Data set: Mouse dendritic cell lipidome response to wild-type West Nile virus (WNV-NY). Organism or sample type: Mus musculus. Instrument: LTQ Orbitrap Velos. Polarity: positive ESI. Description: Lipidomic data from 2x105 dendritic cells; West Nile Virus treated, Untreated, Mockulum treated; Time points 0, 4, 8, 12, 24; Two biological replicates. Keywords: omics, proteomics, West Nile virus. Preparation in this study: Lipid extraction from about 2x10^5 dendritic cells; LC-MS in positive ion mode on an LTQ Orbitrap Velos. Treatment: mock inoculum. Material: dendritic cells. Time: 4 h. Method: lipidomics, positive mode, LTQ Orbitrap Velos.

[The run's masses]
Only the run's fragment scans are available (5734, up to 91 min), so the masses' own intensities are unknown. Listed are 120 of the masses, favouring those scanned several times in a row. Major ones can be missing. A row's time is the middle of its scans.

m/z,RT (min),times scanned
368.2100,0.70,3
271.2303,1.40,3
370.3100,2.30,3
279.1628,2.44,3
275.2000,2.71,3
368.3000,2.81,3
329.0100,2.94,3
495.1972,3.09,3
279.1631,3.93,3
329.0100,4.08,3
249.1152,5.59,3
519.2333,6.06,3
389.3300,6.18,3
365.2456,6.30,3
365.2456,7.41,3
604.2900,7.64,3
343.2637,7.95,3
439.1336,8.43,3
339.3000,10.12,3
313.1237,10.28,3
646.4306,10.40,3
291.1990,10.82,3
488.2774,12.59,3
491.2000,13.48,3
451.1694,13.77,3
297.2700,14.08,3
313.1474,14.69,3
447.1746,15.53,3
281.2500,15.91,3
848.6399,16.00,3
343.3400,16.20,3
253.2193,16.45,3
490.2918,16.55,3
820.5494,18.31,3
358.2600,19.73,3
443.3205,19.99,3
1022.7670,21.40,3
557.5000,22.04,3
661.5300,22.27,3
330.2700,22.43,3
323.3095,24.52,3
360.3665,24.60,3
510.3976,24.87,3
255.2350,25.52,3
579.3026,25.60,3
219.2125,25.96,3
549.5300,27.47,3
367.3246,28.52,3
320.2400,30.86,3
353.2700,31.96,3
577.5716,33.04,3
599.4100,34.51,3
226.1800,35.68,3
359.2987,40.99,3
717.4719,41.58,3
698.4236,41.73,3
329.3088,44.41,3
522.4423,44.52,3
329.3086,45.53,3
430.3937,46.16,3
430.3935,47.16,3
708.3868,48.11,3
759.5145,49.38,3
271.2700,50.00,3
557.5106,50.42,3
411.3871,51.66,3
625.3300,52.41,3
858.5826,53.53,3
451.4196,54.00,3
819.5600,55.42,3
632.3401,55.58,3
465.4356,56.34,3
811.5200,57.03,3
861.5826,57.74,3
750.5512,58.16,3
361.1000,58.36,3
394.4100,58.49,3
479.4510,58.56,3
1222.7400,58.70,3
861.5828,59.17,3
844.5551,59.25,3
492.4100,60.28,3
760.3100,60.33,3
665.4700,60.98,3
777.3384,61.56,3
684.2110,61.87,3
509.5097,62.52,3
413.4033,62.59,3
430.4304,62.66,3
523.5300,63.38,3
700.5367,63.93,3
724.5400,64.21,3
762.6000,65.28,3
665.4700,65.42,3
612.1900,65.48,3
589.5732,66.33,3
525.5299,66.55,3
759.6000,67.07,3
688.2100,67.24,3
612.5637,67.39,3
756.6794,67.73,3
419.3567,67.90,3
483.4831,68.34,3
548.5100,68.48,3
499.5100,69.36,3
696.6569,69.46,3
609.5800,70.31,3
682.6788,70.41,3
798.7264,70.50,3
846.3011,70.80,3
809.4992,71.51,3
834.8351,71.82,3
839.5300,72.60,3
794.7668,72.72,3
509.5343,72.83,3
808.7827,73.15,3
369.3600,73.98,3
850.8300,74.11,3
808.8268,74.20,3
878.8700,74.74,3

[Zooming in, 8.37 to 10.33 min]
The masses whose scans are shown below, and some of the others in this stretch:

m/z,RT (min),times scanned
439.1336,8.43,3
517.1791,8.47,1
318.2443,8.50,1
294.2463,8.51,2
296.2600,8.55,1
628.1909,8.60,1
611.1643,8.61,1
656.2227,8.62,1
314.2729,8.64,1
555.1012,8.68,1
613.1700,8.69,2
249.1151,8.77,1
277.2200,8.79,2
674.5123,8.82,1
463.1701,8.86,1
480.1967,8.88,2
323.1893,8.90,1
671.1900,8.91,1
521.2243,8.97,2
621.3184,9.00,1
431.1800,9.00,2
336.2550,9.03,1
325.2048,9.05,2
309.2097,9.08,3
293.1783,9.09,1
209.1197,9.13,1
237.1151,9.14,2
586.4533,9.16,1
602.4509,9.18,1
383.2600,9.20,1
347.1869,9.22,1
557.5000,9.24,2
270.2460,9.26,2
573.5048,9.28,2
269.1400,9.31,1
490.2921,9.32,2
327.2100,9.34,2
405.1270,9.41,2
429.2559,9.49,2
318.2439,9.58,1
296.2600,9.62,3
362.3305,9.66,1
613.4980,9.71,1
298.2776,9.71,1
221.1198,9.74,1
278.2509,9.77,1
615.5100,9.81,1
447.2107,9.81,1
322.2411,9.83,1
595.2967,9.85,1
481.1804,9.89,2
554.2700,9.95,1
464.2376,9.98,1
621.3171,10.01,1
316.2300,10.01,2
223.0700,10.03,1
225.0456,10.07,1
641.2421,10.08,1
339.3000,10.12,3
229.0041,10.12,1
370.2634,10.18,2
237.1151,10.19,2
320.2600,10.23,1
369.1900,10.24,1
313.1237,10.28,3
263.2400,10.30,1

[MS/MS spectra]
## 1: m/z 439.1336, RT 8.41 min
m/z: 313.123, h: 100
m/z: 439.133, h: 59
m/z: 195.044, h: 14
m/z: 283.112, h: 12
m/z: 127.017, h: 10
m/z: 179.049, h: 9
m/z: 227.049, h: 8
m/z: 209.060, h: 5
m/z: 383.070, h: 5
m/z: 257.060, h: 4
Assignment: Tentative formulas, best first: C24H24O6P+ 0.40.

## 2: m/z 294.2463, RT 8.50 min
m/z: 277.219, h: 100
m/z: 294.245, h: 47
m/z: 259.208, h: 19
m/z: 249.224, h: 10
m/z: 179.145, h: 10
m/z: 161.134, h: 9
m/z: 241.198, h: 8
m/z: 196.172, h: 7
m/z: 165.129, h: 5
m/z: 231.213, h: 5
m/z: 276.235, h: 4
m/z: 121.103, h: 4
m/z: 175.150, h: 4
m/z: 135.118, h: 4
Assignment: The ion is C18H32NO2+.
Peak assignments: 294.245 = precursor; 277.219 = C18H29O2+ (loss of NH3); 276.235 = C18H30NO+ (loss of H2O); 259.208 = C18H27O+ (loss of H2O + NH3); 249.224 = C17H29O+ (loss of CH3NO); 241.198 = C18H25+ (loss of 2 H2O + NH3); 231.213 = C17H27+ (loss of CH5NO2); 196.172 = C12H22NO+ (loss of C6H10O); 179.145 = C12H19O+; 175.150 = C13H19+; 165.129 = C11H17O+; 161.134 = C12H17+; 135.118 = C10H15+; 121.103 = C9H13+

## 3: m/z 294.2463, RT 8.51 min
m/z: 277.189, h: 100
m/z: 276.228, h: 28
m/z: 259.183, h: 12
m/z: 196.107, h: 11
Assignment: The ion is C18H32NO2+. This scan alone may not settle the call. Some main peaks are unassigned, so the spectrum may be mixed.

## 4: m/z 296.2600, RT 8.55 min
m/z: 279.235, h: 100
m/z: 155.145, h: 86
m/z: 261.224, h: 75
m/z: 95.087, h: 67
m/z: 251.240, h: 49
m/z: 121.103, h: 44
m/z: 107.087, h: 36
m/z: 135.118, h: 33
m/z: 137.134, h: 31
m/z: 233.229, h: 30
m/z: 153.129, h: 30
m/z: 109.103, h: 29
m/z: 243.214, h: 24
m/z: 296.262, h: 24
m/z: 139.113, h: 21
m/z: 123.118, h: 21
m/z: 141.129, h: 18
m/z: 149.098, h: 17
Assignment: The ion is C18H34NO2+.
Peak assignments: 296.262 = precursor; 279.235 = C18H31O2+ (loss of NH3); 261.224 = C18H29O+ (loss of H2O + NH3); 251.240 = C17H31O+ (loss of CH3NO); 243.214 = C18H27+ (loss of 2 H2O + NH3); 233.229 = C17H29+ (loss of CH5NO2); 155.145 = C10H19O+; 153.129 = C10H17O+; 149.098 = C10H13O+; 141.129 = C9H17O+; 139.113 = C9H15O+; 137.134 = C10H17+; 135.118 = C10H15+; 123.118 = C9H15+; 121.103 = C9H13+; 109.103 = C8H13+; 107.087 = C8H11+; 95.087 = C7H11+

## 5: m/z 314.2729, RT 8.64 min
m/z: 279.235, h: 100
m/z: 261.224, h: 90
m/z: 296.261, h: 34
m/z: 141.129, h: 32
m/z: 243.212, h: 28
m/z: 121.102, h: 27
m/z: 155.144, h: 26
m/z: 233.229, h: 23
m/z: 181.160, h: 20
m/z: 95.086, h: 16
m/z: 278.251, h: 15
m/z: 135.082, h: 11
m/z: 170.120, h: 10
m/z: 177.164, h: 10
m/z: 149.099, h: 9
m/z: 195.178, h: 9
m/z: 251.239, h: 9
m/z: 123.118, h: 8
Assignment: The ion is C18H36NO3+.
Peak assignments: 296.261 = C18H34NO2+ (loss of H2O); 279.235 = C18H31O2+ (loss of H2O + NH3); 278.251 = C18H32NO+ (loss of 2 H2O); 261.224 = C18H29O+ (loss of 2 H2O + NH3); 251.239 = C17H31O+ (loss of CH5NO2); 243.212 = C18H27+; 233.229 = C17H29+; 195.178 = C13H23O+; 181.160 = C12H21O+; 170.120 = C9H16NO2+; 155.144 = C10H19O+; 141.129 = C9H17O+; 135.082 = C9H11O+; 123.118 = C9H15+; 121.102 = C9H13+; 95.086 = C7H11+

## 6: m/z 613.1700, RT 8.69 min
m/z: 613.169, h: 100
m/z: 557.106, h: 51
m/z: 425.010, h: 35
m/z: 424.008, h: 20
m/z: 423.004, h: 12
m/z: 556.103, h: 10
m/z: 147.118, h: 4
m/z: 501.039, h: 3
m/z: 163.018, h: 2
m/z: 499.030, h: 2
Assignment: Neutral losses: C4H8 to 557.106. Fragments with one fitting formula: 147.118 C11H15+.

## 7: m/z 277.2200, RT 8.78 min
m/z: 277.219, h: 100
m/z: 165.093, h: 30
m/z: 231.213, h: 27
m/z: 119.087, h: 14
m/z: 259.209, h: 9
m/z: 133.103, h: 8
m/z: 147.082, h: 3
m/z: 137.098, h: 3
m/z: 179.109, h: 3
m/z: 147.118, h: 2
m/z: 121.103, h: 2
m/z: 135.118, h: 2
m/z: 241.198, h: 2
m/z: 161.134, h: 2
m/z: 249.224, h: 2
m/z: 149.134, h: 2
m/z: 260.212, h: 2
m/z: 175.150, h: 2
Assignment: Tentative composition C18H29O2+.
Peak assignments: 277.219 = precursor; 259.209 = C18H27O+ (loss of H2O); 249.224 = C17H29O+ (loss of CO); 241.198 = C18H25+ (loss of 2 H2O); 231.213 = C17H27+ (loss of CH2O2); 179.109 = C11H15O2+ (loss of C7H14); 175.150 = C13H19+; 165.093 = C10H13O2+; 161.134 = C12H17+; 149.134 = C11H17+; 147.118 = C11H15+; 147.082 = C10H11O+; 137.098 = C9H13O+; 135.118 = C10H15+; 133.103 = C10H13+; 121.103 = C9H13+; 119.087 = C9H11+

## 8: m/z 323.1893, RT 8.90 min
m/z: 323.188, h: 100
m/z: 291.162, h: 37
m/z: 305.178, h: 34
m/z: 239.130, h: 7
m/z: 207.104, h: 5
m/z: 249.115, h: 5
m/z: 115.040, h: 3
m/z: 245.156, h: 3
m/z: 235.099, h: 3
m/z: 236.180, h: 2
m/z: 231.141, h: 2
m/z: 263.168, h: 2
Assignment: Best formula C18H26O5 as [M+H]+; not identified further.
Peak assignments: 323.188 = precursor; 305.178 = C18H25O4+ (loss of H2O); 291.162 = C17H23O4+ (loss of CH4O); 263.168 = C16H23O3+ (loss of C2H4O2); 249.115 = C14H17O4+ (loss of C4H10O); 245.156 = C16H21O2+ (loss of C2H6O3); 239.130 = C13H19O4+ (loss of C5H8O); 235.099 = C13H15O4+ (loss of C5H12O); 231.141 = C15H19O2+ (loss of C3H8O3); 207.104 = C12H15O3+; 115.040 = C5H7O3+

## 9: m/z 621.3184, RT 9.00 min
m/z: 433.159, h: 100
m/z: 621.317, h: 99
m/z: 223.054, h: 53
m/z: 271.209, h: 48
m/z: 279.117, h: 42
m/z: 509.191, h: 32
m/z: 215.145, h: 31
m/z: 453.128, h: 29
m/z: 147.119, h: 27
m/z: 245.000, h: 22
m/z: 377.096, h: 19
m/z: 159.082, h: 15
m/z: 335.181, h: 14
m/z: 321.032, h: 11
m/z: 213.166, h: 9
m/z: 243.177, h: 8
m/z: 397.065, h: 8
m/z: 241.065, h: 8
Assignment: C33H51O7P2+; most likely C33H50O7P2 as [M+H]+. No structure assigned. Class: Benzene and substituted derivatives.
Peak assignments: 621.317 = precursor; 509.191 = C25H35O7P2+; 453.128 = C21H27O7P2+; 433.159 = C19H31O7P2+; 397.065 = C17H19O7P2+; 377.096 = C15H23O7P2+; 321.032 = C11H15O7P2+; 279.117 = C15H20O3P+; 271.209 = C19H27O+; 245.000 = C5H11O7P2+; 243.177 = C17H23O+; 241.065 = C11H14O4P+; 223.054 = C11H12O3P+; 215.145 = C15H19O+; 213.166 = C16H21+; 159.082 = C11H11O+; 147.119 = C11H15+

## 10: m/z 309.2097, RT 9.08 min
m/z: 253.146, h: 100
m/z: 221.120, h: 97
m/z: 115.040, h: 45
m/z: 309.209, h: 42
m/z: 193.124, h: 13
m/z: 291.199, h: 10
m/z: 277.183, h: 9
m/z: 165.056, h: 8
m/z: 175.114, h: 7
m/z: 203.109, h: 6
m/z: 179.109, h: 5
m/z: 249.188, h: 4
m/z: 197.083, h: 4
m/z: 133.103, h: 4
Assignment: The ion is C18H29O4+.
Peak assignments: 309.209 = precursor; 291.199 = C18H27O3+ (loss of H2O); 277.183 = C17H25O3+ (loss of CH4O); 253.146 = C14H21O4+ (loss of C4H8); 249.188 = C16H25O2+ (loss of C2H4O2); 221.120 = C13H17O3+ (loss of C5H12O); 197.083 = C10H13O4+; 193.124 = C12H17O2+; 179.109 = C11H15O2+; 175.114 = C12H15O+; 165.056 = C9H9O3+; 133.103 = C10H13+; 115.040 = C5H7O3+

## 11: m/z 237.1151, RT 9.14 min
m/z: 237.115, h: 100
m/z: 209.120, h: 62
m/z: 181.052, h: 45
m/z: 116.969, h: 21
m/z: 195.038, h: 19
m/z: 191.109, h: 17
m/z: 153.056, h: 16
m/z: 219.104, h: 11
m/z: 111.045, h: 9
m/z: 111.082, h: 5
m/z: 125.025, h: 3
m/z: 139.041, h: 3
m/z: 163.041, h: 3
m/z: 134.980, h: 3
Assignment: The ion is C13H17O4+.
Peak assignments: 237.115 = precursor; 219.104 = C13H15O3+ (loss of H2O); 209.120 = C12H17O3+ (loss of CO); 191.109 = C12H15O2+ (loss of CH2O2); 181.052 = C9H9O4+ (loss of C4H8); 163.041 = C9H7O3+ (loss of C4H10O); 153.056 = C8H9O3+ (loss of C5H8O); 139.041 = C7H7O3+ (loss of C6H10O); 125.025 = C6H5O3+; 111.082 = C7H11O+; 111.045 = C6H7O2+

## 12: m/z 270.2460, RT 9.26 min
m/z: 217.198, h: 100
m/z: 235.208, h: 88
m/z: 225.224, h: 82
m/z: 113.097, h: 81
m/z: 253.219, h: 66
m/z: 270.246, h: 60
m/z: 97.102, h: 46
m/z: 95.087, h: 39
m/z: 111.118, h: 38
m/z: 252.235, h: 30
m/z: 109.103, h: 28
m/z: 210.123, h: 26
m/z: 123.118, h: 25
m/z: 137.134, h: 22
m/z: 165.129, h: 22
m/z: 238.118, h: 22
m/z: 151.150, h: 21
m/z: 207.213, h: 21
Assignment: The ion is C16H32NO2+.
Peak assignments: 270.246 = precursor; 253.219 = C16H29O2+ (loss of NH3); 252.235 = C16H30NO+ (loss of H2O); 235.208 = C16H27O+ (loss of H2O + NH3); 225.224 = C15H29O+ (loss of CH3NO); 217.198 = C16H25+ (loss of 2 H2O + NH3); 207.213 = C15H27+ (loss of CH5NO2); 151.150 = C11H19+; 137.134 = C10H17+; 123.118 = C9H15+; 113.097 = C7H13O+; 111.118 = C8H15+; 109.103 = C8H13+; 97.102 = C7H13+; 95.087 = C7H11+

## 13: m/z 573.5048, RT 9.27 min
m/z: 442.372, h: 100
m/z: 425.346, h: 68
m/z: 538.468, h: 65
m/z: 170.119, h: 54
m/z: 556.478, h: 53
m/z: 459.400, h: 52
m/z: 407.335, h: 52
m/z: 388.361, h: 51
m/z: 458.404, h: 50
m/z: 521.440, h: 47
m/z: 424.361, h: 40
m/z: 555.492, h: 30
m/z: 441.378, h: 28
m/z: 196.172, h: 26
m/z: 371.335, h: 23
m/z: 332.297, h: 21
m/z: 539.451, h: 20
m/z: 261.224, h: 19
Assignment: Tentative composition C36H65N2O3+.
Peak assignments: 556.478 = C36H62NO3+ (loss of NH3); 555.492 = C36H63N2O2+ (loss of H2O); 538.468 = C36H60NO2+ (loss of H2O + NH3); 459.400 = C29H51N2O2+; 458.404 = C30H52NO2+; 442.372 = C29H48NO2+; 441.378 = C30H49O2+; 388.361 = C26H46NO+; 371.335 = C26H43O+; 332.297 = C22H38NO+; 261.224 = C18H29O+; 196.172 = C12H22NO+; 170.119 = C9H16NO2+

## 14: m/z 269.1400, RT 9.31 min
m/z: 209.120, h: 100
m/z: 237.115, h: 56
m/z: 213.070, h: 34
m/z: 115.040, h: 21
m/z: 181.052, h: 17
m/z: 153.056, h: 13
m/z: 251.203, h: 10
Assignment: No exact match. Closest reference: pranolium, CC(C)[N+](C)(C)CC(O)COc1cccc2ccccc12 ([M+Na]+ 311.1856), shifted by -42.0470 (-C3H6). (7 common, 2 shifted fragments) That gives C15H20NNaO2+. The formula is firmer than the structure.
Peak assignments: 237.115 = C14H16NNaO+•; 209.120 = C13H16NNa+•; 181.052 = C10H8NNaO+•; 153.056 = C9H8NNa+•

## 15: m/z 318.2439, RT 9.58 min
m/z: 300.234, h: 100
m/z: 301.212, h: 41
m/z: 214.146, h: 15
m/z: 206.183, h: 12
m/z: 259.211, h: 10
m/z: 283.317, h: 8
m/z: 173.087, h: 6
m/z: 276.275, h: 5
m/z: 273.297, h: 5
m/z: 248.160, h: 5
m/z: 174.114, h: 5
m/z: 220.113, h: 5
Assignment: The ion is C18H33NNaO2+. Another ion of the same compound would help confirm this.
Peak assignments: 300.234 = C18H31NNaO+ (loss of H2O)

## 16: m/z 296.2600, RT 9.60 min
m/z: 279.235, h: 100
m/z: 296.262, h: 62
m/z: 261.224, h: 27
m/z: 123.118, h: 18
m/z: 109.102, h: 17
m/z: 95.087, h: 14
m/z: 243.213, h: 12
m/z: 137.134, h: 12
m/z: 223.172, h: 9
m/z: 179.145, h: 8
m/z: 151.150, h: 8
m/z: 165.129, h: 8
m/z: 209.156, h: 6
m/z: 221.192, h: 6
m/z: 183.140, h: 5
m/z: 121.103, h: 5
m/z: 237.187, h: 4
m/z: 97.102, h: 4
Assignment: The ion is C18H34NO2+.
Peak assignments: 296.262 = precursor; 279.235 = C18H31O2+ (loss of NH3); 261.224 = C18H29O+ (loss of H2O + NH3); 243.213 = C18H27+ (loss of 2 H2O + NH3); 237.187 = C15H25O2+ (loss of C3H9N); 223.172 = C14H23O2+ (loss of C4H11N); 221.192 = C15H25O+ (loss of C3H9NO); 209.156 = C13H21O2+ (loss of C5H13N); 183.140 = C11H19O2+; 179.145 = C12H19O+; 165.129 = C11H17O+; 151.150 = C11H19+; 137.134 = C10H17+; 123.118 = C9H15+; 121.103 = C9H13+; 109.102 = C8H13+; 97.102 = C7H13+; 95.087 = C7H11+

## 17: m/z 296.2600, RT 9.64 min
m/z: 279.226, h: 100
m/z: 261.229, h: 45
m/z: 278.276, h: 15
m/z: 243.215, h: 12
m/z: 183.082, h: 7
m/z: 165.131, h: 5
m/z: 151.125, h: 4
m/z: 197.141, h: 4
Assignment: The ion is C18H34NO2+. This scan alone may not settle the call. Some main peaks are unassigned, so the spectrum may be mixed.

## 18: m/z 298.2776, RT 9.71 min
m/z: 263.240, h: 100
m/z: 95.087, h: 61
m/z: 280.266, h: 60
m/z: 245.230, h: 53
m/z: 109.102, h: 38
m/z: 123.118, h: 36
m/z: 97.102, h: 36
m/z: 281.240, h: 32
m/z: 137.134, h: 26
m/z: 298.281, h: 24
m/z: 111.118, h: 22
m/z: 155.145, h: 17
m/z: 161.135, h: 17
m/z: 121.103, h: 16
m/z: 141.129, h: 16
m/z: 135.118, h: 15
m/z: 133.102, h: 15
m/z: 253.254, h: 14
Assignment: The ion is C18H36NO2+. Class: Fatty Acyls.
Peak assignments: 280.266 = C18H34NO+ (loss of H2O); 263.240 = C18H31O+ (loss of H2O + NH3); 253.254 = C17H33O+ (loss of CH3NO); 245.230 = C18H29+ (loss of 2 H2O + NH3); 161.135 = C12H17+; 155.145 = C10H19O+; 141.129 = C9H17O+; 137.134 = C10H17+; 135.118 = C10H15+; 133.102 = C10H13+; 123.118 = C9H15+; 121.103 = C9H13+; 111.118 = C8H15+; 109.102 = C8H13+; 97.102 = C7H13+; 95.087 = C7H11+
Ranked candidates for C18H35NO2 [M+H]+: CCCCCCCCCC(=O)CCCCCCCC(N)=O (in silico) (0.13); 10-oxooctadecanamide, CCCCCCCCC(=O)CCCCCCCCC(N)=O (0.03); not listed (0.84)

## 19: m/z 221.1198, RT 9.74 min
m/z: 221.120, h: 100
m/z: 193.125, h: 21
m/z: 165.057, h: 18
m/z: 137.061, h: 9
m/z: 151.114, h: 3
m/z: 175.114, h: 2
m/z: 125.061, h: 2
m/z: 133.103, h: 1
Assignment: C13H17O3+; most likely C13H16O3 as [M+H]+. No structure assigned.
Peak assignments: 221.120 = precursor; 193.125 = C12H17O2+ (loss of CO); 175.114 = C12H15O+ (loss of CH2O2); 165.057 = C9H9O3+ (loss of C4H8); 151.114 = C10H15O+ (loss of C3H2O2); 137.061 = C8H9O2+ (loss of C5H8O); 133.103 = C10H13+ (loss of C3H4O3); 125.061 = C7H9O2+ (loss of C6H8O)
Ranked candidates for C13H16O3 [M+H]+: 8-methoxy-2,2-dimethyl-3,4-dihydrochromene-6-carbaldehyde, COc1cc(C=O)cc2c1OC(C)(C)CC2 (0.11); 7-methoxy-2,2-dimethyl-3,4-dihydrochromene-6-carbaldehyde, COc1cc2c(cc1C=O)CCC(C)(C)O2 (0.04); 2-hydroxy-4-methoxy-5-(2-methylbut-3-en-2-yl)benzaldehyde, C=CC(C)(C)c1cc(C=O)c(O)cc1OC (0.03); not listed (0.82)

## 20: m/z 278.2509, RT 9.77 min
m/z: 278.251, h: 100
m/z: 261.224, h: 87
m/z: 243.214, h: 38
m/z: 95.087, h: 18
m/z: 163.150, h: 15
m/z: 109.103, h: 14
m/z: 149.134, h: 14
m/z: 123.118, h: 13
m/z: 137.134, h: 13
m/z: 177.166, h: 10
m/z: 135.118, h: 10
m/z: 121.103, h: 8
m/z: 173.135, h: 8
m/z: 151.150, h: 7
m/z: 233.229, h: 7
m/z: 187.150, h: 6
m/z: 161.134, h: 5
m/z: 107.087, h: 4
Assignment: The ion is C18H32NO+.
Peak assignments: 278.251 = precursor; 261.224 = C18H29O+ (loss of NH3); 243.214 = C18H27+ (loss of H2O + NH3); 233.229 = C17H29+ (loss of CH3NO); 177.166 = C13H21+; 163.150 = C12H19+; 161.134 = C12H17+; 151.150 = C11H19+; 149.134 = C11H17+; 137.134 = C10H17+; 135.118 = C10H15+; 123.118 = C9H15+; 121.103 = C9H13+; 109.103 = C8H13+; 107.087 = C8H11+; 95.087 = C7H11+

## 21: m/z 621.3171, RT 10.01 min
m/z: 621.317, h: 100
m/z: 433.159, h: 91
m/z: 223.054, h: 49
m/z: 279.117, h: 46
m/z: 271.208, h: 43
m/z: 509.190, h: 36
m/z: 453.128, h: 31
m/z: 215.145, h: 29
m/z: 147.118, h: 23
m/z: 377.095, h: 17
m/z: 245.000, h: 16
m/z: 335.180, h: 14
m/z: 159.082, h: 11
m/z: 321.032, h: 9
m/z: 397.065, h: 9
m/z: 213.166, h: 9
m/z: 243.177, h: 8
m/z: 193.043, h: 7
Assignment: C33H51O7P2+; most likely C33H50O7P2 as [M+H]+. No structure assigned. Class: Benzene and substituted derivatives.
Peak assignments: 621.317 = precursor; 509.190 = C25H35O7P2+; 453.128 = C21H27O7P2+; 433.159 = C19H31O7P2+; 397.065 = C17H19O7P2+; 377.095 = C15H23O7P2+; 321.032 = C11H15O7P2+; 279.117 = C15H20O3P+; 271.208 = C19H27O+; 245.000 = C5H11O7P2+; 243.177 = C17H23O+; 223.054 = C11H12O3P+; 215.145 = C15H19O+; 213.166 = C16H21+; 159.082 = C11H11O+; 147.118 = C11H15+

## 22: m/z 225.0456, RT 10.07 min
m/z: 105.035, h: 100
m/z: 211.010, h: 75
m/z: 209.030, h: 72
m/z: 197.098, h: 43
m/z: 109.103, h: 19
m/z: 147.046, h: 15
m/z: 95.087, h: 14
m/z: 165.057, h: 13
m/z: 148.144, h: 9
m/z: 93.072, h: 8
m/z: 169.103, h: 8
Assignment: Fragments with one fitting formula: 93.072 C7H9+.

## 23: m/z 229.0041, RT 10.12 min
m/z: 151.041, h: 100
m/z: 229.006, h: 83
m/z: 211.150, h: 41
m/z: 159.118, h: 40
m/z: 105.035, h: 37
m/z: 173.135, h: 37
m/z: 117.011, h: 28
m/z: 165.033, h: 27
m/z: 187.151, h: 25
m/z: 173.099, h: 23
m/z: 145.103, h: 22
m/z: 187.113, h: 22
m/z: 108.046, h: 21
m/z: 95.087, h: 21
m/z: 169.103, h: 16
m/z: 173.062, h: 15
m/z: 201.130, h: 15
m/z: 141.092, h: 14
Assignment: Not annotated.

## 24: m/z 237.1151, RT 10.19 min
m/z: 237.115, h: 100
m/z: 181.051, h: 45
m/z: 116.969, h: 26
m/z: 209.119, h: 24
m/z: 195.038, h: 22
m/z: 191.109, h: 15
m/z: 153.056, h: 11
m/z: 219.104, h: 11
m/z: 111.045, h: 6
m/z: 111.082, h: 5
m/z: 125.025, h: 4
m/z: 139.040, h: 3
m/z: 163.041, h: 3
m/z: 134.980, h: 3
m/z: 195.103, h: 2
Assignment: The ion is C13H17O4+.
Peak assignments: 237.115 = precursor; 219.104 = C13H15O3+ (loss of H2O); 209.119 = C12H17O3+ (loss of CO); 195.103 = C11H15O3+ (loss of C2H2O); 191.109 = C12H15O2+ (loss of CH2O2); 181.051 = C9H9O4+ (loss of C4H8); 163.041 = C9H7O3+ (loss of C4H10O); 153.056 = C8H9O3+ (loss of C5H8O); 139.040 = C7H7O3+ (loss of C6H10O); 125.025 = C6H5O3+; 111.082 = C7H11O+; 111.045 = C6H7O2+

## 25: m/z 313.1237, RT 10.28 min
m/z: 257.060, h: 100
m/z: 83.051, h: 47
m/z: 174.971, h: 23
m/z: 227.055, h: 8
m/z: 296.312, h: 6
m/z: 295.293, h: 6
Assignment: Neutral losses: C4H8 to 257.060. Fragments with one fitting formula: 83.051 C5H7O+. Tentative formulas, best first: C15H22O5P+ 0.14.

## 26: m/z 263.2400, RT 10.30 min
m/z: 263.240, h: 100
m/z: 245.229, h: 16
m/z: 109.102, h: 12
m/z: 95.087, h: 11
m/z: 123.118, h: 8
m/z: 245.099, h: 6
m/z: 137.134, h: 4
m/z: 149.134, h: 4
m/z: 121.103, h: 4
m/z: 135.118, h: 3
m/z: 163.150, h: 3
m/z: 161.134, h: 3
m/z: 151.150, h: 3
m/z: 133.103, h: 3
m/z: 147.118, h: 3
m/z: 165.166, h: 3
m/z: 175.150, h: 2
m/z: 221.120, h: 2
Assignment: The ion is C18H31O+. Class: Fatty Acyls.
Peak assignments: 263.240 = precursor; 245.229 = C18H29+ (loss of H2O); 175.150 = C13H19+ (loss of C5H12O); 165.166 = C12H21+ (loss of C6H10O); 163.150 = C12H19+; 161.134 = C12H17+; 151.150 = C11H19+; 149.134 = C11H17+; 147.118 = C11H15+; 137.134 = C10H17+; 135.118 = C10H15+; 133.103 = C10H13+; 123.118 = C9H15+; 121.103 = C9H13+; 109.102 = C8H13+; 95.087 = C7H11+

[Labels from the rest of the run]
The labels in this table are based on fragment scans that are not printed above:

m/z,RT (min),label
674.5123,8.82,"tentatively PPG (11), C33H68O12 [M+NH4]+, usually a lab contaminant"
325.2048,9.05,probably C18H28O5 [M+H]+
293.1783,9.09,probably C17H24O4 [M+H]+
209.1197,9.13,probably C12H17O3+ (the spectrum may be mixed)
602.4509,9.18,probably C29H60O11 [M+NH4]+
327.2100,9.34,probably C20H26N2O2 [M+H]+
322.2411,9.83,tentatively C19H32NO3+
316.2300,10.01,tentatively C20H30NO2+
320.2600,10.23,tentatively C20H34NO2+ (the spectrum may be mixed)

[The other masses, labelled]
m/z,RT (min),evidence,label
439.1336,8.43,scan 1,unknown
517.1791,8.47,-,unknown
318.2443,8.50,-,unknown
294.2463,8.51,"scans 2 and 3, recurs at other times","C18H32NO2+ (perhaps background, or a peak's tail)"
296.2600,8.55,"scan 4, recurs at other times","C18H34NO2+ (perhaps background, or a peak's tail)"
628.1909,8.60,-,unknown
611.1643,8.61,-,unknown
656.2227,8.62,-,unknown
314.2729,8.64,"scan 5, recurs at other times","C18H36NO3+ (perhaps background, or a peak's tail)"
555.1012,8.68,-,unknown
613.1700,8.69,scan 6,unknown
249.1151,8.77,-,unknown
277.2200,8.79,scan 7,tentatively C18H29O2+
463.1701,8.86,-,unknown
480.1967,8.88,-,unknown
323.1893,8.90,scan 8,probably C18H26O5 [M+H]+
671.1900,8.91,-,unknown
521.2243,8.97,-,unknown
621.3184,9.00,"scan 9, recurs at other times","probably C33H50O7P2 [M+H]+ (perhaps background, or a peak's tail)"
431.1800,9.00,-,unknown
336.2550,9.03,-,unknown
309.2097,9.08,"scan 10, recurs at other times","C18H29O4+ (perhaps background, or a peak's tail)"
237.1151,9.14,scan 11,C13H17O4+
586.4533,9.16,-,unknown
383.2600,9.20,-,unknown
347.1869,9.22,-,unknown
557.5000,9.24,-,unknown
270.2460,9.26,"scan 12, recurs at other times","C16H32NO2+ (perhaps background, or a peak's tail)"
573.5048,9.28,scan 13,tentatively C36H65N2O3+
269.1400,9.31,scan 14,C15H20NNaO2+
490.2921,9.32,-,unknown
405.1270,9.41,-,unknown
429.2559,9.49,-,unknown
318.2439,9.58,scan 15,probably C18H33NNaO2+
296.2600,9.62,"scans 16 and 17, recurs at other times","C18H34NO2+ (perhaps background, or a peak's tail)"
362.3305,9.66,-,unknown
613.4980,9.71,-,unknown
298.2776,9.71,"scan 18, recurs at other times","C18H36NO2+ (perhaps background, or a peak's tail)"
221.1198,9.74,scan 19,probably C13H16O3 [M+H]+
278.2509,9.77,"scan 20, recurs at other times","C18H32NO+ (perhaps background, or a peak's tail)"
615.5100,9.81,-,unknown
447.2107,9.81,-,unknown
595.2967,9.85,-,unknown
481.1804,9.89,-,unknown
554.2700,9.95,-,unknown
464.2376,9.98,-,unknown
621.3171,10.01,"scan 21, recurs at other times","probably C33H50O7P2 [M+H]+ (perhaps background, or a peak's tail)"
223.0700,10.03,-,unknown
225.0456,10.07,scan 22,unknown
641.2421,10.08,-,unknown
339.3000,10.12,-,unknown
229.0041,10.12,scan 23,unknown
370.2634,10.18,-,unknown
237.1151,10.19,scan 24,C13H17O4+
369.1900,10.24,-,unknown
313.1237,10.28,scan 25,unknown
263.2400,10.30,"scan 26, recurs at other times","C18H31O+ (perhaps background, or a peak's tail)"